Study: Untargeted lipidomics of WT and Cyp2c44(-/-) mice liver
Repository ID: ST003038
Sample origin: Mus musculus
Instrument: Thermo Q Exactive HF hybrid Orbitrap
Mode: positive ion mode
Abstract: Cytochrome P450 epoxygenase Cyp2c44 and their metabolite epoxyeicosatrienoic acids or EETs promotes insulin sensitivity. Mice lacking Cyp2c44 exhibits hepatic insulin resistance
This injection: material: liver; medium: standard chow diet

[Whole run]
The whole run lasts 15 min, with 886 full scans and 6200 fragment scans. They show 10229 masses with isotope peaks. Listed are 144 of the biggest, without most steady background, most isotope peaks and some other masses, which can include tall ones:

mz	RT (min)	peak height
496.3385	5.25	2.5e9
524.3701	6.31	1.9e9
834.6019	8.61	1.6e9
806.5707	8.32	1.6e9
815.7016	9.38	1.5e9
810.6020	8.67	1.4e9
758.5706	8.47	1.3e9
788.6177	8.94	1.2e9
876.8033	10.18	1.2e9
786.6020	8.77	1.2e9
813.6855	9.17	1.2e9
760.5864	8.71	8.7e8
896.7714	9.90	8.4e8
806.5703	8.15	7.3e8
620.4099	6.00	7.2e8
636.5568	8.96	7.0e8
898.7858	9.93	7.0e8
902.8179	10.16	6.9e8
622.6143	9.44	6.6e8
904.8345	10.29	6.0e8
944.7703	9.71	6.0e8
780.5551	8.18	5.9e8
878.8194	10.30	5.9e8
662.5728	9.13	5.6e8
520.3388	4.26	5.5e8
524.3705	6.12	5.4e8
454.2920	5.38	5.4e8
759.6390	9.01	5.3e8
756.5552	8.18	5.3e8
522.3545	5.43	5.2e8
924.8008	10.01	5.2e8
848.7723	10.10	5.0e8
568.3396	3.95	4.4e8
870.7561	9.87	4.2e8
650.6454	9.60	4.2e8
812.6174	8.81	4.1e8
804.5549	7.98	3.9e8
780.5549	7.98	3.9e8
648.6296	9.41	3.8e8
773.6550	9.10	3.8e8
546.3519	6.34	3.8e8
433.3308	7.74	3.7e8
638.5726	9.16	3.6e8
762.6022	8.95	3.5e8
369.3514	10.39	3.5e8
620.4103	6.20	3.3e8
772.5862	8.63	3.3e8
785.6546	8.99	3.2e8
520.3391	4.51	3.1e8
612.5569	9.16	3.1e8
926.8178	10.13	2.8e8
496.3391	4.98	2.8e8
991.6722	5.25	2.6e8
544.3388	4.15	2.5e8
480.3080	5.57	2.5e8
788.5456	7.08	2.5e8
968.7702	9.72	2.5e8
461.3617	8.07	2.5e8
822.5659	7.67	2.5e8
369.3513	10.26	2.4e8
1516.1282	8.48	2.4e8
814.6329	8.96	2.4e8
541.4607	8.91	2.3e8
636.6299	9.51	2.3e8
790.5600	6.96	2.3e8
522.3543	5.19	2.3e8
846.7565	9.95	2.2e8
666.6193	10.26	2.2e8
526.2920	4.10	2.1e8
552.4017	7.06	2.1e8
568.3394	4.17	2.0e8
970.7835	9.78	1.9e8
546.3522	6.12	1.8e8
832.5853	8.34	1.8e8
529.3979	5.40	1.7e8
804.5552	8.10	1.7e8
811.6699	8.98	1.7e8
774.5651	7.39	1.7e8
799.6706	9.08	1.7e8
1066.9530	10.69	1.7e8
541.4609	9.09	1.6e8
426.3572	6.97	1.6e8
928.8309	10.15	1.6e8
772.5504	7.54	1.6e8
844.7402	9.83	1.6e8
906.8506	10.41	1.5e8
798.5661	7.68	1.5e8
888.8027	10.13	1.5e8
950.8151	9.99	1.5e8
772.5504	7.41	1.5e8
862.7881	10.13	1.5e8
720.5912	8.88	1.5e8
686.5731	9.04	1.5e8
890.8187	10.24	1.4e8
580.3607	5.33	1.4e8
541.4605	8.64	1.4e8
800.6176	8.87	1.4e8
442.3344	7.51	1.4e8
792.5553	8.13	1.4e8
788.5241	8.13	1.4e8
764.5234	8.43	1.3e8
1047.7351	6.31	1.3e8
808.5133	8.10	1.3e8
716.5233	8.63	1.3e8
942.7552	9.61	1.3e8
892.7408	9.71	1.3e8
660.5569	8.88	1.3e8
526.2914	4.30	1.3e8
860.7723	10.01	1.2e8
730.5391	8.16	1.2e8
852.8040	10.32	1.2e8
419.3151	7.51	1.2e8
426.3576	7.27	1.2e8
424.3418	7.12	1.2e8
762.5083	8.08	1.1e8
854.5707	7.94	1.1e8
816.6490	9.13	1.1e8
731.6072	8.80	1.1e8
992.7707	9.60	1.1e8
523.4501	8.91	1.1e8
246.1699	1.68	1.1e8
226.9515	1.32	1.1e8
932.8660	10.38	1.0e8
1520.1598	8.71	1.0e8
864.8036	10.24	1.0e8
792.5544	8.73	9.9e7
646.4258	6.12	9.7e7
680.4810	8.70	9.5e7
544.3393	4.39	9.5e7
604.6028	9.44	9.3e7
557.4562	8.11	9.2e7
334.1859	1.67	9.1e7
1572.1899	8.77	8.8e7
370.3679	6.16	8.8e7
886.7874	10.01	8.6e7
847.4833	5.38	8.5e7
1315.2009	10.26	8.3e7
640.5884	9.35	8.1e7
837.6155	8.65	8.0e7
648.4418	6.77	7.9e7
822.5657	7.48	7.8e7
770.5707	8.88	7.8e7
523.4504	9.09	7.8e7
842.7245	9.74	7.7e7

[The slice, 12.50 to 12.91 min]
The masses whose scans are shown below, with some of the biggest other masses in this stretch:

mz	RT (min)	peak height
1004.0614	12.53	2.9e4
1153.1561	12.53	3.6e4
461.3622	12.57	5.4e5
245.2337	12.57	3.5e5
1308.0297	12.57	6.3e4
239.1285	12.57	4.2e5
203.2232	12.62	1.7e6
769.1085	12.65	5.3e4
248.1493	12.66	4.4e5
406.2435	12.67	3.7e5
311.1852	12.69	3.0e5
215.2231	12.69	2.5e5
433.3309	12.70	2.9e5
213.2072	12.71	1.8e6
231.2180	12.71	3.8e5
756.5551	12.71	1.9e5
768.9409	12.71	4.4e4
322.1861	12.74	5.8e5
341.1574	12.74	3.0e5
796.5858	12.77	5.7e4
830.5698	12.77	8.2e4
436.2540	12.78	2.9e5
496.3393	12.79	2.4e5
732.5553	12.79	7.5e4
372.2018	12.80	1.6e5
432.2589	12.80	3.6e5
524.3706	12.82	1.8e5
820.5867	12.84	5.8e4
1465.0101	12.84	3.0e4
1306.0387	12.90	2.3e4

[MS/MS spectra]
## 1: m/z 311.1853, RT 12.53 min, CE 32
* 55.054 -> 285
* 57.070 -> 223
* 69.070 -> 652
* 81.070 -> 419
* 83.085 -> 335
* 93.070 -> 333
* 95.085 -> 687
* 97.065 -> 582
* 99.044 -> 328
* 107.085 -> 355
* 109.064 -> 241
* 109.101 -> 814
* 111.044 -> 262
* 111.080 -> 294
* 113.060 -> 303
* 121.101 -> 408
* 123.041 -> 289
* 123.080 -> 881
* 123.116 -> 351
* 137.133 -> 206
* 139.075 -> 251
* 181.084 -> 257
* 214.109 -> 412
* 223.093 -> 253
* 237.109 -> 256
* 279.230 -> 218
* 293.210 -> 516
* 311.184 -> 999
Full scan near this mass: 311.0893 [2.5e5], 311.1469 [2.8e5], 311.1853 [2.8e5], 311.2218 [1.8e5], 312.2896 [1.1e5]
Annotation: Ion formula probably C17H27O5+. This scan alone may not settle the call. The spectrum may be mixed.
Fragment ions:
- 55.054: C4H7+
- 57.070: C4H9+
- 69.070: C5H9+
- 81.070: C6H9+
- 83.085: C6H11+
- 93.070: C7H9+
- 95.085: C7H11+
- 97.065: C6H9O+
- 99.044: C5H7O2+
- 107.085: C8H11+
- 109.064: C7H9O+
- 109.101: C8H13+
- 111.044: C6H7O2+
- 111.080: C7H11O+
- 113.060: C6H9O2+ loss of C11H18O3
- 137.133: C10H17+ loss of C7H10O5
- 139.075: C8H11O2+ loss of C9H16O3
- 311.184: C17H27O5+ precursor

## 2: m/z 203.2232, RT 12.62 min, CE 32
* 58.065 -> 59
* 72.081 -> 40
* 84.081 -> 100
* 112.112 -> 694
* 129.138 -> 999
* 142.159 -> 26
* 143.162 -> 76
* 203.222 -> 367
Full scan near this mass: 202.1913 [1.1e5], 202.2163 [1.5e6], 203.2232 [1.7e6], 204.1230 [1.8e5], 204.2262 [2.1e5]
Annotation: C10H27N4+; most likely C10H26N4 as [M+H]+. No structure assigned. Class: Organonitrogen compounds.
Fragment ions:
- 58.065: C3H8N+ loss of C7H19N3
- 84.081: C5H10N+
- 129.138: C7H17N2+ loss of C3H10N2
- 203.222: C10H27N4+ precursor

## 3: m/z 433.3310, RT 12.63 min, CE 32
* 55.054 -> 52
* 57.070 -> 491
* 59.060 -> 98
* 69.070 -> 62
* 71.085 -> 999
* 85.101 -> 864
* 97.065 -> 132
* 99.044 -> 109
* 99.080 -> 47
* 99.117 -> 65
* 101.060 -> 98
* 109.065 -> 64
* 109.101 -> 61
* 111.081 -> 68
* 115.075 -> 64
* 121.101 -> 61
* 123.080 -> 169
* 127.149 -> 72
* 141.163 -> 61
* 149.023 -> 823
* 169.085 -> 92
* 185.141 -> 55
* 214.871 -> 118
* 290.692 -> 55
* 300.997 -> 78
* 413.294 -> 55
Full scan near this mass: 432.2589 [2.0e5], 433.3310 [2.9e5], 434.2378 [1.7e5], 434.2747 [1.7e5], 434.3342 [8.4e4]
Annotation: Tentatively CCCCCCCCCCOC(=O)c1ccccc1C(=O)OCCC(C)CC(C)(C)C or a related isomer (C27H44O4, [M+H]+). Class: Benzene and substituted derivatives.
Fragment ions:
- 55.054: C4H7+
- 57.070: C4H9+
- 69.070: C5H9+
- 71.085: C5H11+
- 85.101: C6H13+
- 97.065: C6H9O+
- 99.044: C5H7O2+
- 99.080: C6H11O+
- 99.117: C7H15+
- 101.060: C5H9O2+
- 109.065: C7H9O+
- 109.101: C8H13+
- 111.081: C7H11O+
- 115.075: C6H11O2+
- 127.149: C9H19+
- 141.163: C10H21+
- 149.023: C8H5O3+
- 169.085: C9H13O3+

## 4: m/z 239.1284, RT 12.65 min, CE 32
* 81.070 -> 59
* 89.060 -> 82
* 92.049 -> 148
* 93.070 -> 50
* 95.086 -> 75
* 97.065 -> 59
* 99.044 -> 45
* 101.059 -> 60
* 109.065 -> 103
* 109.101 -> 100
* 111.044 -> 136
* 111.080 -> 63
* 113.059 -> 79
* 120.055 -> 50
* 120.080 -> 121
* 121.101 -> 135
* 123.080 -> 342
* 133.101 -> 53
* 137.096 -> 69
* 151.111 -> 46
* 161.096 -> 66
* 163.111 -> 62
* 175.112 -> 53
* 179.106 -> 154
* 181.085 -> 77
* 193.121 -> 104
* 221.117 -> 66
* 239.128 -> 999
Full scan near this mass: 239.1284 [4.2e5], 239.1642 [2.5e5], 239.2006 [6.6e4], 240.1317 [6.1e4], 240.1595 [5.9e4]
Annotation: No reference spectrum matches. Formula: undetermined. Mass differences fit CH2O2 to 193.121, C2H4O2 to 179.106. Fragments with one fitting formula: 133.101 C10H13+, 120.080 C8H10N+, 109.101 C8H13+, 95.086 C7H11+, 93.070 C7H9+, 92.049 C6H6N+, 89.060 C4H9O2+, 81.070 C6H9+. The spectrum may be mixed.

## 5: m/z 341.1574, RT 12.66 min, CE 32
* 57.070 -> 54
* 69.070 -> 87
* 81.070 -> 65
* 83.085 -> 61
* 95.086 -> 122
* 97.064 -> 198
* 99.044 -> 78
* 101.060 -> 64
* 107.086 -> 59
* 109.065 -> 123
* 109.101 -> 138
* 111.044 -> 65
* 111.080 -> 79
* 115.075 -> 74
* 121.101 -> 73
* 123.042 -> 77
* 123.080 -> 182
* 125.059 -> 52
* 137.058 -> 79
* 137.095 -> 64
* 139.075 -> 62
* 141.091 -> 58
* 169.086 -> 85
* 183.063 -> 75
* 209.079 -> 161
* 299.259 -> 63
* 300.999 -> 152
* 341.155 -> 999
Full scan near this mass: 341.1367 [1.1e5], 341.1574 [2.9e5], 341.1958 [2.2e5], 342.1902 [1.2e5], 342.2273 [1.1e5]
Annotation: C15H26NaO7+; most likely C15H26O7 as [M+Na]+. No structure assigned. This scan alone may not settle the call. The spectrum may be mixed.
Fragment ions:
- 57.070: C4H9+
- 69.070: C5H9+
- 81.070: C6H9+
- 83.085: C6H11+
- 95.086: C7H11+
- 97.064: C6H9O+
- 99.044: C5H7O2+
- 101.060: C5H9O2+
- 107.086: C8H11+
- 109.065: C7H9O+
- 109.101: C8H13+
- 111.044: C6H7O2+
- 111.080: C7H11O+
- 115.075: C6H11O2+
- 123.042: C5H8NaO2+
- 125.059: C7H9O2+
- 137.058: C6H10NaO2+
- 137.095: C9H13O+
- 139.075: C8H11O2+
- 141.091: C8H13O2+
- 169.086: C9H13O3+ loss of C6H13NaO4
- 183.063: C7H12NaO4+ loss of C8H14O3
- 209.079: C9H14NaO4+ loss of C6H12O3
- 341.155: C15H26NaO7+ precursor

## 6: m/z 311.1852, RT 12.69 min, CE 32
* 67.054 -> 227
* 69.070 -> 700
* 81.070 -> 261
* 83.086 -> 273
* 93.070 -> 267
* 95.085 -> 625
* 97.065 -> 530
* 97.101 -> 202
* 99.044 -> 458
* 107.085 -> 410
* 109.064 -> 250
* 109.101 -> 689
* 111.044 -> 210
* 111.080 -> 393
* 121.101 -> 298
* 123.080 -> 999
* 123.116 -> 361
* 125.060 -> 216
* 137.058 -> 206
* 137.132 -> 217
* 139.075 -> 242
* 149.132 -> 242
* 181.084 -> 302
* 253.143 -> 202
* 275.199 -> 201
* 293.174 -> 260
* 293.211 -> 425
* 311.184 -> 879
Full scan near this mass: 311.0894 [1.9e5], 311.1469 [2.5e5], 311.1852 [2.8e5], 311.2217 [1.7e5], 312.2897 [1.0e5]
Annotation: Ion formula probably C17H27O5+. The spectrum may be mixed.
Fragment ions:
- 67.054: C5H7+
- 69.070: C5H9+
- 81.070: C6H9+
- 83.086: C6H11+
- 93.070: C7H9+
- 95.085: C7H11+
- 97.065: C6H9O+
- 97.101: C7H13+
- 99.044: C5H7O2+
- 107.085: C8H11+
- 109.064: C7H9O+
- 109.101: C8H13+
- 111.044: C6H7O2+
- 111.080: C7H11O+
- 125.060: C7H9O2+ loss of C10H18O3
- 137.132: C10H17+ loss of C7H10O5
- 139.075: C8H11O2+ loss of C9H16O3
- 149.132: C11H17+ loss of C6H10O5
- 253.143: C14H21O4+ loss of C3H6O
- 293.174: C17H25O4+ loss of H2O
- 311.184: C17H27O5+ precursor

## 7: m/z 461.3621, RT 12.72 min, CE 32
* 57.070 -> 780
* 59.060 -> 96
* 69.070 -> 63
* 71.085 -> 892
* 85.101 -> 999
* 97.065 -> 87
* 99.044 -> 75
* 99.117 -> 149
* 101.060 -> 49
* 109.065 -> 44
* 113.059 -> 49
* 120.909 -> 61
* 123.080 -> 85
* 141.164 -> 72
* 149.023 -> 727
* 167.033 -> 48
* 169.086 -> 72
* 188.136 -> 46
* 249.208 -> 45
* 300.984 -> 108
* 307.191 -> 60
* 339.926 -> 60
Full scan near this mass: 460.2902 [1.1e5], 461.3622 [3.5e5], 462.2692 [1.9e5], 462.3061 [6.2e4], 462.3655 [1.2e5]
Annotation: Tentatively CC(C)CCCCCCCCOC(=O)c1ccccc1C(=O)OCCCCCCCC(C)C or a related isomer (C29H48O4, [M+H]+). Class: Benzene and substituted derivatives.
Possible structures for C29H48O4 [M+H]+ (probability):
- CC(C)CCCCCCCCOC(=O)c1ccccc1C(=O)OCCCCCCCC(C)C, p=0.09
- 1-O-decyl 2-O-undecyl benzene-1,2-dicarboxylate, CCCCCCCCCCCOC(=O)c1ccccc1C(=O)OCCCCCCCCCC, p=0.08
- CC(C)CCCCCCCCCCOC(=O)c1ccccc1C(=O)OCCCCCC(C)C, p=0.05
- 1-O-decyl 2-O-(9-methyldecyl) benzene-1,2-dicarboxylate, CCCCCCCCCCOC(=O)c1ccccc1C(=O)OCCCCCCCCC(C)C, p=0.04
- 2-O-(8-methylnonyl) 1-O-undecyl benzene-1,2-dicarboxylate, CCCCCCCCCCCOC(=O)c1ccccc1C(=O)OCCCCCCCC(C)C, p=0.03
- none of these, p=0.71
Fragment ions:
- 57.070: C4H9+
- 69.070: C5H9+
- 71.085: C5H11+
- 85.101: C6H13+
- 97.065: C6H9O+
- 99.044: C5H7O2+
- 99.117: C7H15+
- 101.060: C5H9O2+
- 109.065: C7H9O+
- 113.059: C6H9O2+
- 141.164: C10H21+
- 149.023: C8H5O3+
- 167.033: C8H7O4+
- 169.086: C9H13O3+
- 307.191: C18H27O4+ loss of C11H22

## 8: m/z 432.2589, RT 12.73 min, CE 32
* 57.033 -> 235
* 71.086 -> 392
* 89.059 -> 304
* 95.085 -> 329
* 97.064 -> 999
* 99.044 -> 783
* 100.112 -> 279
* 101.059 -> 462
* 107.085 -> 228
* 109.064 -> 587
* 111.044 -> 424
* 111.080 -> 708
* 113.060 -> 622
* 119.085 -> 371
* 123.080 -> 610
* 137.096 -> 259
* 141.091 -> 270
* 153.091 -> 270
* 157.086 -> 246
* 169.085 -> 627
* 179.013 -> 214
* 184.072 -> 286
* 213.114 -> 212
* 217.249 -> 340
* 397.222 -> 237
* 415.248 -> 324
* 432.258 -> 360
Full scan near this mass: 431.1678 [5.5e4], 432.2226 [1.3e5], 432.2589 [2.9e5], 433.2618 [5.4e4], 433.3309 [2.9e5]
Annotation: Ion formula probably C21H38NO8+.
Fragment ions:
- 57.033: C3H5O+
- 71.086: C5H11+
- 89.059: C4H9O2+
- 95.085: C7H11+
- 97.064: C6H9O+
- 99.044: C5H7O2+
- 101.059: C5H9O2+
- 107.085: C8H11+
- 109.064: C7H9O+
- 111.044: C6H7O2+
- 111.080: C7H11O+
- 113.060: C6H9O2+
- 119.085: C9H11+
- 137.096: C9H13O+
- 141.091: C8H13O2+
- 153.091: C9H13O2+
- 157.086: C8H13O3+
- 169.085: C9H13O3+
- 213.114: C14H15NO+•
- 397.222: C21H33O7+ loss of H2O + NH3
- 432.258: C21H38NO8+ precursor

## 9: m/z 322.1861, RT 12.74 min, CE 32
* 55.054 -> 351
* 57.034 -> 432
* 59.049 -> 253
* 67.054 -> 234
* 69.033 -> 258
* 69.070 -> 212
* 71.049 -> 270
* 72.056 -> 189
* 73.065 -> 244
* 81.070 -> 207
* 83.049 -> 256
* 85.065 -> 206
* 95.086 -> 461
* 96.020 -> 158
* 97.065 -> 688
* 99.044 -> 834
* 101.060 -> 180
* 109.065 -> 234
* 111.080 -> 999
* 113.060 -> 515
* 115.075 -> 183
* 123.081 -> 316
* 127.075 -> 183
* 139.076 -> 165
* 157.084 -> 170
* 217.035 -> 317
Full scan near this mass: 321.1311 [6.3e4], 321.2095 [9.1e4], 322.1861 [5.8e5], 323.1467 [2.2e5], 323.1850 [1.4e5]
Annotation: C14H28NO7+; most likely C14H24O7 as [M+NH4]+. No structure assigned.
Fragment ions:
- 55.054: C4H7+
- 57.034: C3H5O+
- 59.049: C3H7O+
- 67.054: C5H7+
- 69.033: C4H5O+
- 69.070: C5H9+
- 71.049: C4H7O+
- 73.065: C4H9O+
- 81.070: C6H9+
- 83.049: C5H7O+
- 85.065: C5H9O+
- 95.086: C7H11+
- 96.020: C5H4O2+•
- 97.065: C6H9O+
- 99.044: C5H7O2+
- 101.060: C5H9O2+
- 109.065: C7H9O+
- 111.080: C7H11O+
- 113.060: C6H9O2+
- 115.075: C6H11O2+
- 127.075: C7H11O2+ loss of C7H17NO5
- 139.076: C8H11O2+

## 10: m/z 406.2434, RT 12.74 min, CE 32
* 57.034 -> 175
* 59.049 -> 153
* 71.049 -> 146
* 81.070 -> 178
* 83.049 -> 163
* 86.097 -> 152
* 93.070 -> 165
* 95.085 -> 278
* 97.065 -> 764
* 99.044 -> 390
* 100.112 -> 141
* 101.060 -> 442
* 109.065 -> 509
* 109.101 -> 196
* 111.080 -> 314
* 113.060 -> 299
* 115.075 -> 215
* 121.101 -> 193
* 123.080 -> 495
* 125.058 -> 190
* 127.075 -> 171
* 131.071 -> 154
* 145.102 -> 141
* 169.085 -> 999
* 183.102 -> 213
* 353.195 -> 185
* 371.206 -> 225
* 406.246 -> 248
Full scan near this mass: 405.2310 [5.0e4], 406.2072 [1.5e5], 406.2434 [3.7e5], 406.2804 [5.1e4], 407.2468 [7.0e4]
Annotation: C19H36NO8+; most likely C19H32O8 as [M+NH4]+. No structure assigned.
Fragment ions:
- 57.034: C3H5O+
- 59.049: C3H7O+
- 71.049: C4H7O+
- 81.070: C6H9+
- 83.049: C5H7O+
- 93.070: C7H9+
- 95.085: C7H11+
- 97.065: C6H9O+
- 99.044: C5H7O2+
- 101.060: C5H9O2+
- 109.065: C7H9O+
- 109.101: C8H13+
- 111.080: C7H11O+
- 113.060: C6H9O2+
- 115.075: C6H11O2+
- 125.058: C7H9O2+
- 127.075: C7H11O2+
- 131.071: C6H11O3+
- 145.102: C11H13+
- 169.085: C9H13O3+
- 183.102: C10H15O3+
- 353.195: C19H29O6+ loss of 2 H2O + NH3
- 371.206: C19H31O7+ loss of H2O + NH3
- 406.246: C19H36NO8+ precursor

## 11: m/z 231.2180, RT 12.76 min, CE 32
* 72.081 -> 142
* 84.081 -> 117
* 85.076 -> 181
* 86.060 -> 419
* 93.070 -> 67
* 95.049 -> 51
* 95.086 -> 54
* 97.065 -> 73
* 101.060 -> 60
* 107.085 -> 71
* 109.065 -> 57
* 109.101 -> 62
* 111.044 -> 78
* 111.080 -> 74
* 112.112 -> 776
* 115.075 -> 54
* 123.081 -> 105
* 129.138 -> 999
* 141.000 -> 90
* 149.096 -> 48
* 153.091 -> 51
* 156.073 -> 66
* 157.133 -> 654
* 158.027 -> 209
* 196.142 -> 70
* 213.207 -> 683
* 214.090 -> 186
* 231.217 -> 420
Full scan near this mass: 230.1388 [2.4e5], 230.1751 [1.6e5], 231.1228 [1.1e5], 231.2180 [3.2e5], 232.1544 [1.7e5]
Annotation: C11H27N4O+; most likely C11H26N4O as [M+H]+. No structure assigned.
Possible structures for C11H26N4O [M+H]+ (probability):
- N-[3-[4-(3-aminopropylamino)butylamino]propyl]formamide, NCCCNCCCCNCCCNC=O (in silico), p=0.17
- N-[2-[4-(3-aminopropylamino)butylamino]ethyl]acetamide, CC(=O)NCCNCCCCNCCCN, p=0.08
- none of these, p=0.75
Fragment ions:
- 72.081: C4H10N+ loss of C7H17N3O
- 84.081: C5H10N+ loss of C6H17N3O
- 85.076: C4H9N2+ loss of C7H18N2O
- 86.060: C4H8NO+ loss of C7H19N3
- 93.070: C7H9+
- 95.049: C6H7O+
- 95.086: C7H11+
- 97.065: C6H9O+
- 107.085: C8H11+
- 109.065: C7H9O+
- 109.101: C8H13+
- 111.080: C7H11O+
- 112.112: C7H14N+ loss of C4H13N3O
- 129.138: C7H17N2+ loss of C4H10N2O
- 157.133: C8H17N2O+ loss of C3H10N2
- 213.207: C11H25N4+ loss of H2O
- 231.217: C11H27N4O+ precursor

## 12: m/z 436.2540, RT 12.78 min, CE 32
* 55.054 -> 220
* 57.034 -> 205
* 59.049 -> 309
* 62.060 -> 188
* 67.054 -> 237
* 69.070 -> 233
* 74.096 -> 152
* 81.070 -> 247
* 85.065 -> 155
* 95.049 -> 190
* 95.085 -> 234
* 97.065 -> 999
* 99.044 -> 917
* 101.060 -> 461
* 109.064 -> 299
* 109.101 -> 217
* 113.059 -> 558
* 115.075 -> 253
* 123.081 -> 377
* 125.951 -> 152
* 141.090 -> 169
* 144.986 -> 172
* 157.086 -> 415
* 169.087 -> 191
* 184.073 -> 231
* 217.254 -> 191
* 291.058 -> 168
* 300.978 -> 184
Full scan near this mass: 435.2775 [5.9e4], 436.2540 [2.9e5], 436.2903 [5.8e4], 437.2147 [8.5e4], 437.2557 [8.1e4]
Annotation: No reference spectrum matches. Tentative formulas, best first: C20H38NO9+ 0.56. Assuming C20H38NO9+: fragments: 157.086 C8H13O3+, 141.090 C8H13O2+, 115.075 C6H11O2+, 113.059 C6H9O2+, 109.101 C8H13+, 109.064 C7H9O+, 101.060 C5H9O2+, 99.044 C5H7O2+, 97.065 C6H9O+, 95.085 C7H11+, 95.049 C6H7O+, 85.065 C5H9O+, 81.070 C6H9+, 69.070 C5H9+, 67.054 C5H7+, 59.049 C3H7O+, 57.034 C3H5O+, 55.054 C4H7+.

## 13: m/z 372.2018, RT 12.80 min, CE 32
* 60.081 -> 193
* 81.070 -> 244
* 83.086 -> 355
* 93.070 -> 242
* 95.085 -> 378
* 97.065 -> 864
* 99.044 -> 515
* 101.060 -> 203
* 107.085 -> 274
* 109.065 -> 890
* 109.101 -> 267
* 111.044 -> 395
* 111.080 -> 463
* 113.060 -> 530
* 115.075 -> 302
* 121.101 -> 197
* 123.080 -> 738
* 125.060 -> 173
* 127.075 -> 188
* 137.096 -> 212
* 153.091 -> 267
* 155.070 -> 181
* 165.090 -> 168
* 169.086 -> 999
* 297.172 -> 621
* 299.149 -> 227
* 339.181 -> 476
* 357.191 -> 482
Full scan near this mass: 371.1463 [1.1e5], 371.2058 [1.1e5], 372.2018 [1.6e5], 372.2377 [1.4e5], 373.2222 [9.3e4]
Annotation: Ion formula probably C18H30NO7+. The spectrum may be mixed.
Fragment ions:
- 81.070: C6H9+
- 83.086: C6H11+
- 93.070: C7H9+
- 95.085: C7H11+
- 97.065: C6H9O+
- 99.044: C5H7O2+
- 101.060: C5H9O2+
- 107.085: C8H11+
- 109.065: C7H9O+
- 109.101: C8H13+
- 111.044: C6H7O2+
- 111.080: C7H11O+
- 113.060: C6H9O2+
- 115.075: C6H11O2+
- 125.060: C7H9O2+
- 127.075: C7H11O2+
- 137.096: C9H13O+
- 153.091: C9H13O2+
- 155.070: C8H11O3+
- 165.090: C10H13O2+
- 169.086: C9H13O3+
- 299.149: C15H23O6+ loss of C3H7NO

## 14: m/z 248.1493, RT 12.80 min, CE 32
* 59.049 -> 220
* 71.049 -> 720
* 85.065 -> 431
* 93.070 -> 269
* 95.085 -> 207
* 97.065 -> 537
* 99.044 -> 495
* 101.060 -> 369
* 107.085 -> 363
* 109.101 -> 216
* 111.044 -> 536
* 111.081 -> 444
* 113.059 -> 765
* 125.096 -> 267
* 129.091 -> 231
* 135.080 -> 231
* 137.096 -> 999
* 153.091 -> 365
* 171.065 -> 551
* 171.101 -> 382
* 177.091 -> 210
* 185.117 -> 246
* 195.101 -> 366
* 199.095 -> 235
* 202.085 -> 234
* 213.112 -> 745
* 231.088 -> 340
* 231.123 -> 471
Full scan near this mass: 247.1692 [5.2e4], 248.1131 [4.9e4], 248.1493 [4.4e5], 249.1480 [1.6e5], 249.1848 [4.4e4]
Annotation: C11H22NO5+; most likely C11H18O5 as [M+NH4]+. No structure assigned.
Fragment ions:
- 59.049: C3H7O+ loss of C8H15NO4
- 71.049: C4H7O+ loss of C7H15NO4
- 85.065: C5H9O+ loss of C6H13NO4
- 93.070: C7H9+
- 95.085: C7H11+ loss of C4H11NO5
- 97.065: C6H9O+ loss of C5H13NO4
- 99.044: C5H7O2+ loss of C6H15NO3
- 101.060: C5H9O2+ loss of C6H13NO3
- 107.085: C8H11+
- 109.101: C8H13+ loss of C3H9NO5
- 111.044: C6H7O2+
- 111.081: C7H11O+ loss of C4H11NO4
- 113.059: C6H9O2+ loss of C5H13NO3
- 125.096: C8H13O+ loss of C3H9NO4
- 129.091: C7H13O2+ loss of C4H9NO3
- 135.080: C9H11O+
- 137.096: C9H13O+
- 153.091: C9H13O2+
- 171.065: C8H11O4+
- 171.101: C9H15O3+ loss of C2H7NO2
- 177.091: C11H13O2+
- 185.117: C10H17O3+ loss of CH5NO2
- 195.101: C11H15O3+ loss of 2 H2O + NH3
- 199.095: C10H15O4+
- 213.112: C11H17O4+ loss of H2O + NH3
- 231.123: C11H19O5+ loss of NH3

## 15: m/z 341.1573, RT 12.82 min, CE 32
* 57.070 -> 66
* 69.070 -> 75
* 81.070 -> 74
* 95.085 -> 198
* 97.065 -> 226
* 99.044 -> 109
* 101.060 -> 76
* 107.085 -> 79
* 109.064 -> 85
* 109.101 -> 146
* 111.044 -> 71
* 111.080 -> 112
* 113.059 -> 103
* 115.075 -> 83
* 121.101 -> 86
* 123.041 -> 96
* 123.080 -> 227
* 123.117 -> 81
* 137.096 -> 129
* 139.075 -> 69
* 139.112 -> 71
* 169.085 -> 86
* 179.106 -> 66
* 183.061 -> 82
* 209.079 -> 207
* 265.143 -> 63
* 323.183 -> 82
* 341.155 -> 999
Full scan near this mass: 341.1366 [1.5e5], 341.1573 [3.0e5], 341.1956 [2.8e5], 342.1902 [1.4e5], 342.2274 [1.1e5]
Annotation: C15H26NaO7+; most likely C15H26O7 as [M+Na]+. No structure assigned. This scan alone may not settle the call. The spectrum may be mixed.
Fragment ions:
- 57.070: C4H9+
- 69.070: C5H9+
- 81.070: C6H9+
- 95.085: C7H11+
- 97.065: C6H9O+
- 99.044: C5H7O2+
- 101.060: C5H9O2+
- 107.085: C8H11+
- 109.064: C7H9O+
- 109.101: C8H13+
- 111.044: C6H7O2+
- 111.080: C7H11O+
- 113.059: C6H9O2+
- 115.075: C6H11O2+
- 123.041: C5H8NaO2+
- 137.096: C9H13O+
- 139.075: C8H11O2+
- 139.112: C9H15O+
- 169.085: C9H13O3+ loss of C6H13NaO4
- 179.106: C11H15O2+
- 209.079: C9H14NaO4+ loss of C6H12O3
- 265.143: C15H21O4+
- 341.155: C15H26NaO7+ precursor

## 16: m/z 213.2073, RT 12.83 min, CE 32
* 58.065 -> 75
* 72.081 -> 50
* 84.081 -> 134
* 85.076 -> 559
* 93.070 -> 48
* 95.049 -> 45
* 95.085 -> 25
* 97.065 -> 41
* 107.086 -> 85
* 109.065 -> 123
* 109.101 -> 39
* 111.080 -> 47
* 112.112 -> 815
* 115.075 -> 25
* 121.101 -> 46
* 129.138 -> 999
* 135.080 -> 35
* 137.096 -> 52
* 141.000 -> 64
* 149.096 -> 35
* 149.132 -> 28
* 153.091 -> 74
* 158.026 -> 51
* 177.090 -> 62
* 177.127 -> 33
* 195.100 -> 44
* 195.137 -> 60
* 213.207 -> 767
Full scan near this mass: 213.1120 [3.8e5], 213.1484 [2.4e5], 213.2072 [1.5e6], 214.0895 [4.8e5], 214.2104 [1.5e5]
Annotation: Comes out with scan 11, and the two masses fit one molecule, C11H26N4O, as [M+H]+ there and [M+H-H2O]+ here. So this ion is probably C11H25N4+.
Fragment ions:
- 58.065: C3H8N+ loss of C8H17N3
- 72.081: C4H10N+ loss of C7H15N3
- 84.081: C5H10N+ loss of C6H15N3
- 85.076: C4H9N2+ loss of C7H16N2
- 93.070: C7H9+
- 107.086: C8H11+
- 112.112: C7H14N+ loss of C4H11N3
- 129.138: C7H17N2+ loss of C4H8N2
- 213.207: C11H25N4+ precursor

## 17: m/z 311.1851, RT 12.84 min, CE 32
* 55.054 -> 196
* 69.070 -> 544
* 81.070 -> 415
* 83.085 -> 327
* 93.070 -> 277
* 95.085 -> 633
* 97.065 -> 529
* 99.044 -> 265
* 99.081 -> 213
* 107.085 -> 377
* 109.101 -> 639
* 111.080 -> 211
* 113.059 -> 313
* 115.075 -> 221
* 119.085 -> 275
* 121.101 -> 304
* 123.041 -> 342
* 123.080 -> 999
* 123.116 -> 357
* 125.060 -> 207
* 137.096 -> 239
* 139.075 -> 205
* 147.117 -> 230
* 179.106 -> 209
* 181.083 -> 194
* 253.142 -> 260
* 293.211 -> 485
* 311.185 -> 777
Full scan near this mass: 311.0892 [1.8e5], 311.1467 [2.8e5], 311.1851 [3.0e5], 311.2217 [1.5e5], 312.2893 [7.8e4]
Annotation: Ion formula probably C17H27O5+. The spectrum may be mixed.
Fragment ions:
- 55.054: C4H7+
- 69.070: C5H9+
- 81.070: C6H9+
- 83.085: C6H11+
- 93.070: C7H9+
- 95.085: C7H11+
- 97.065: C6H9O+
- 99.044: C5H7O2+
- 99.081: C6H11O+
- 107.085: C8H11+
- 109.101: C8H13+
- 111.080: C7H11O+
- 113.059: C6H9O2+ loss of C11H18O3
- 115.075: C6H11O2+ loss of C11H16O3
- 119.085: C9H11+ loss of C8H16O5
- 125.060: C7H9O2+ loss of C10H18O3
- 137.096: C9H13O+ loss of C8H14O4
- 139.075: C8H11O2+ loss of C9H16O3
- 147.117: C11H15+ loss of C6H12O5
- 179.106: C11H15O2+ loss of C6H12O3
- 253.142: C14H21O4+ loss of C3H6O
- 311.185: C17H27O5+ precursor

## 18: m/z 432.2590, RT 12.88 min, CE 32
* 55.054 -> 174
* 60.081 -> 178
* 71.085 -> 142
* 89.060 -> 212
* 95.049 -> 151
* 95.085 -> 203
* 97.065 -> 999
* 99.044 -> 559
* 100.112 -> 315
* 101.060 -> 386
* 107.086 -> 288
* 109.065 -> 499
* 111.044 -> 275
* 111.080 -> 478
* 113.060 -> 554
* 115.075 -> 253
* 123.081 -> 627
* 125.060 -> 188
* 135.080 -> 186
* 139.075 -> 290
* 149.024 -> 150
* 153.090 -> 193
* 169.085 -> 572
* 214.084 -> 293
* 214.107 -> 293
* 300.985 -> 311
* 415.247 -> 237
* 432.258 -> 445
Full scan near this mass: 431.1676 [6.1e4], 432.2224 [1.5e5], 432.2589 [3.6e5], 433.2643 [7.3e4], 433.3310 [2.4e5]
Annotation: Ion formula probably C21H38NO8+.
Fragment ions:
- 55.054: C4H7+
- 71.085: C5H11+
- 89.060: C4H9O2+
- 95.049: C6H7O+
- 95.085: C7H11+
- 97.065: C6H9O+
- 99.044: C5H7O2+
- 101.060: C5H9O2+
- 107.086: C8H11+
- 109.065: C7H9O+
- 111.044: C6H7O2+
- 111.080: C7H11O+
- 113.060: C6H9O2+
- 115.075: C6H11O2+
- 125.060: C7H9O2+
- 135.080: C9H11O+
- 139.075: C8H11O2+
- 149.024: C8H5O3+
- 153.090: C9H13O2+
- 169.085: C9H13O3+
- 214.084: C10H14O5+•
- 214.107: C10H16NO4+
- 432.258: C21H38NO8+ precursor

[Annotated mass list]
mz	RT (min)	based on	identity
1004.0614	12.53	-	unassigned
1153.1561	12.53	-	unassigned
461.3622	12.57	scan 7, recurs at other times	tentatively CC(C)CCCCCCCCOC(=O)c1ccccc1C(=O)OCCCCCCCC(C)C or an isomer, C29H48O4 [M+H]+, usually a lab contaminant (perhaps background, or a peak's tail)
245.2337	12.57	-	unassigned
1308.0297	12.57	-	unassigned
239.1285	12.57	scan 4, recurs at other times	unassigned (perhaps background, or a peak's tail)
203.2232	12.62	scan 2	probably C10H26N4 [M+H]+
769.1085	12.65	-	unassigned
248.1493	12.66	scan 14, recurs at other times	probably C11H18O5 [M+NH4]+ (perhaps background, or a peak's tail)
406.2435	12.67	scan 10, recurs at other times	probably C19H32O8 [M+NH4]+ (perhaps background, or a peak's tail)
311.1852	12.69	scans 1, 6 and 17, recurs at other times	tentatively C17H27O5+ (the spectrum may be mixed) (perhaps background, or a peak's tail)
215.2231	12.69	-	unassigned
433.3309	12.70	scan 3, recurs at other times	tentatively CCCCCCCCCCOC(=O)c1ccccc1C(=O)OCCC(C)CC(C)(C)C or an isomer, C27H44O4 [M+H]+, usually a lab contaminant (perhaps background, or a peak's tail)
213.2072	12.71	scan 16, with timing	probably [M+H-H2O]+ of the molecule that gives 231.2180 (C11H26N4O)
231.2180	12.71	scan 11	probably C11H26N4O [M+H]+
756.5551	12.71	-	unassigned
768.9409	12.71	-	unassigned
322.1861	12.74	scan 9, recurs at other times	probably C14H24O7 [M+NH4]+ (perhaps background, or a peak's tail)
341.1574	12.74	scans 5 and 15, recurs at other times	probably C15H26O7 [M+Na]+ (the spectrum may be mixed) (perhaps background, or a peak's tail)
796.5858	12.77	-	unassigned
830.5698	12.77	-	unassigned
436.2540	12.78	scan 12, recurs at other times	unassigned (perhaps background, or a peak's tail)
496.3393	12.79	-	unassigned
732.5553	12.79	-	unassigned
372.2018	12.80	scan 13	tentatively C18H30NO7+ (the spectrum may be mixed)
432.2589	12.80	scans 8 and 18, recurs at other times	tentatively C21H38NO8+ (perhaps background, or a peak's tail)
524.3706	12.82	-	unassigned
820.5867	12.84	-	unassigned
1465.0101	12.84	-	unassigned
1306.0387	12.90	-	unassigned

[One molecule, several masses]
- At 12.71 min, 2 masses probably come from one molecule, C11H26N4O: 231.2180 [M+H]+ and 213.2072 [M+H-H2O]+.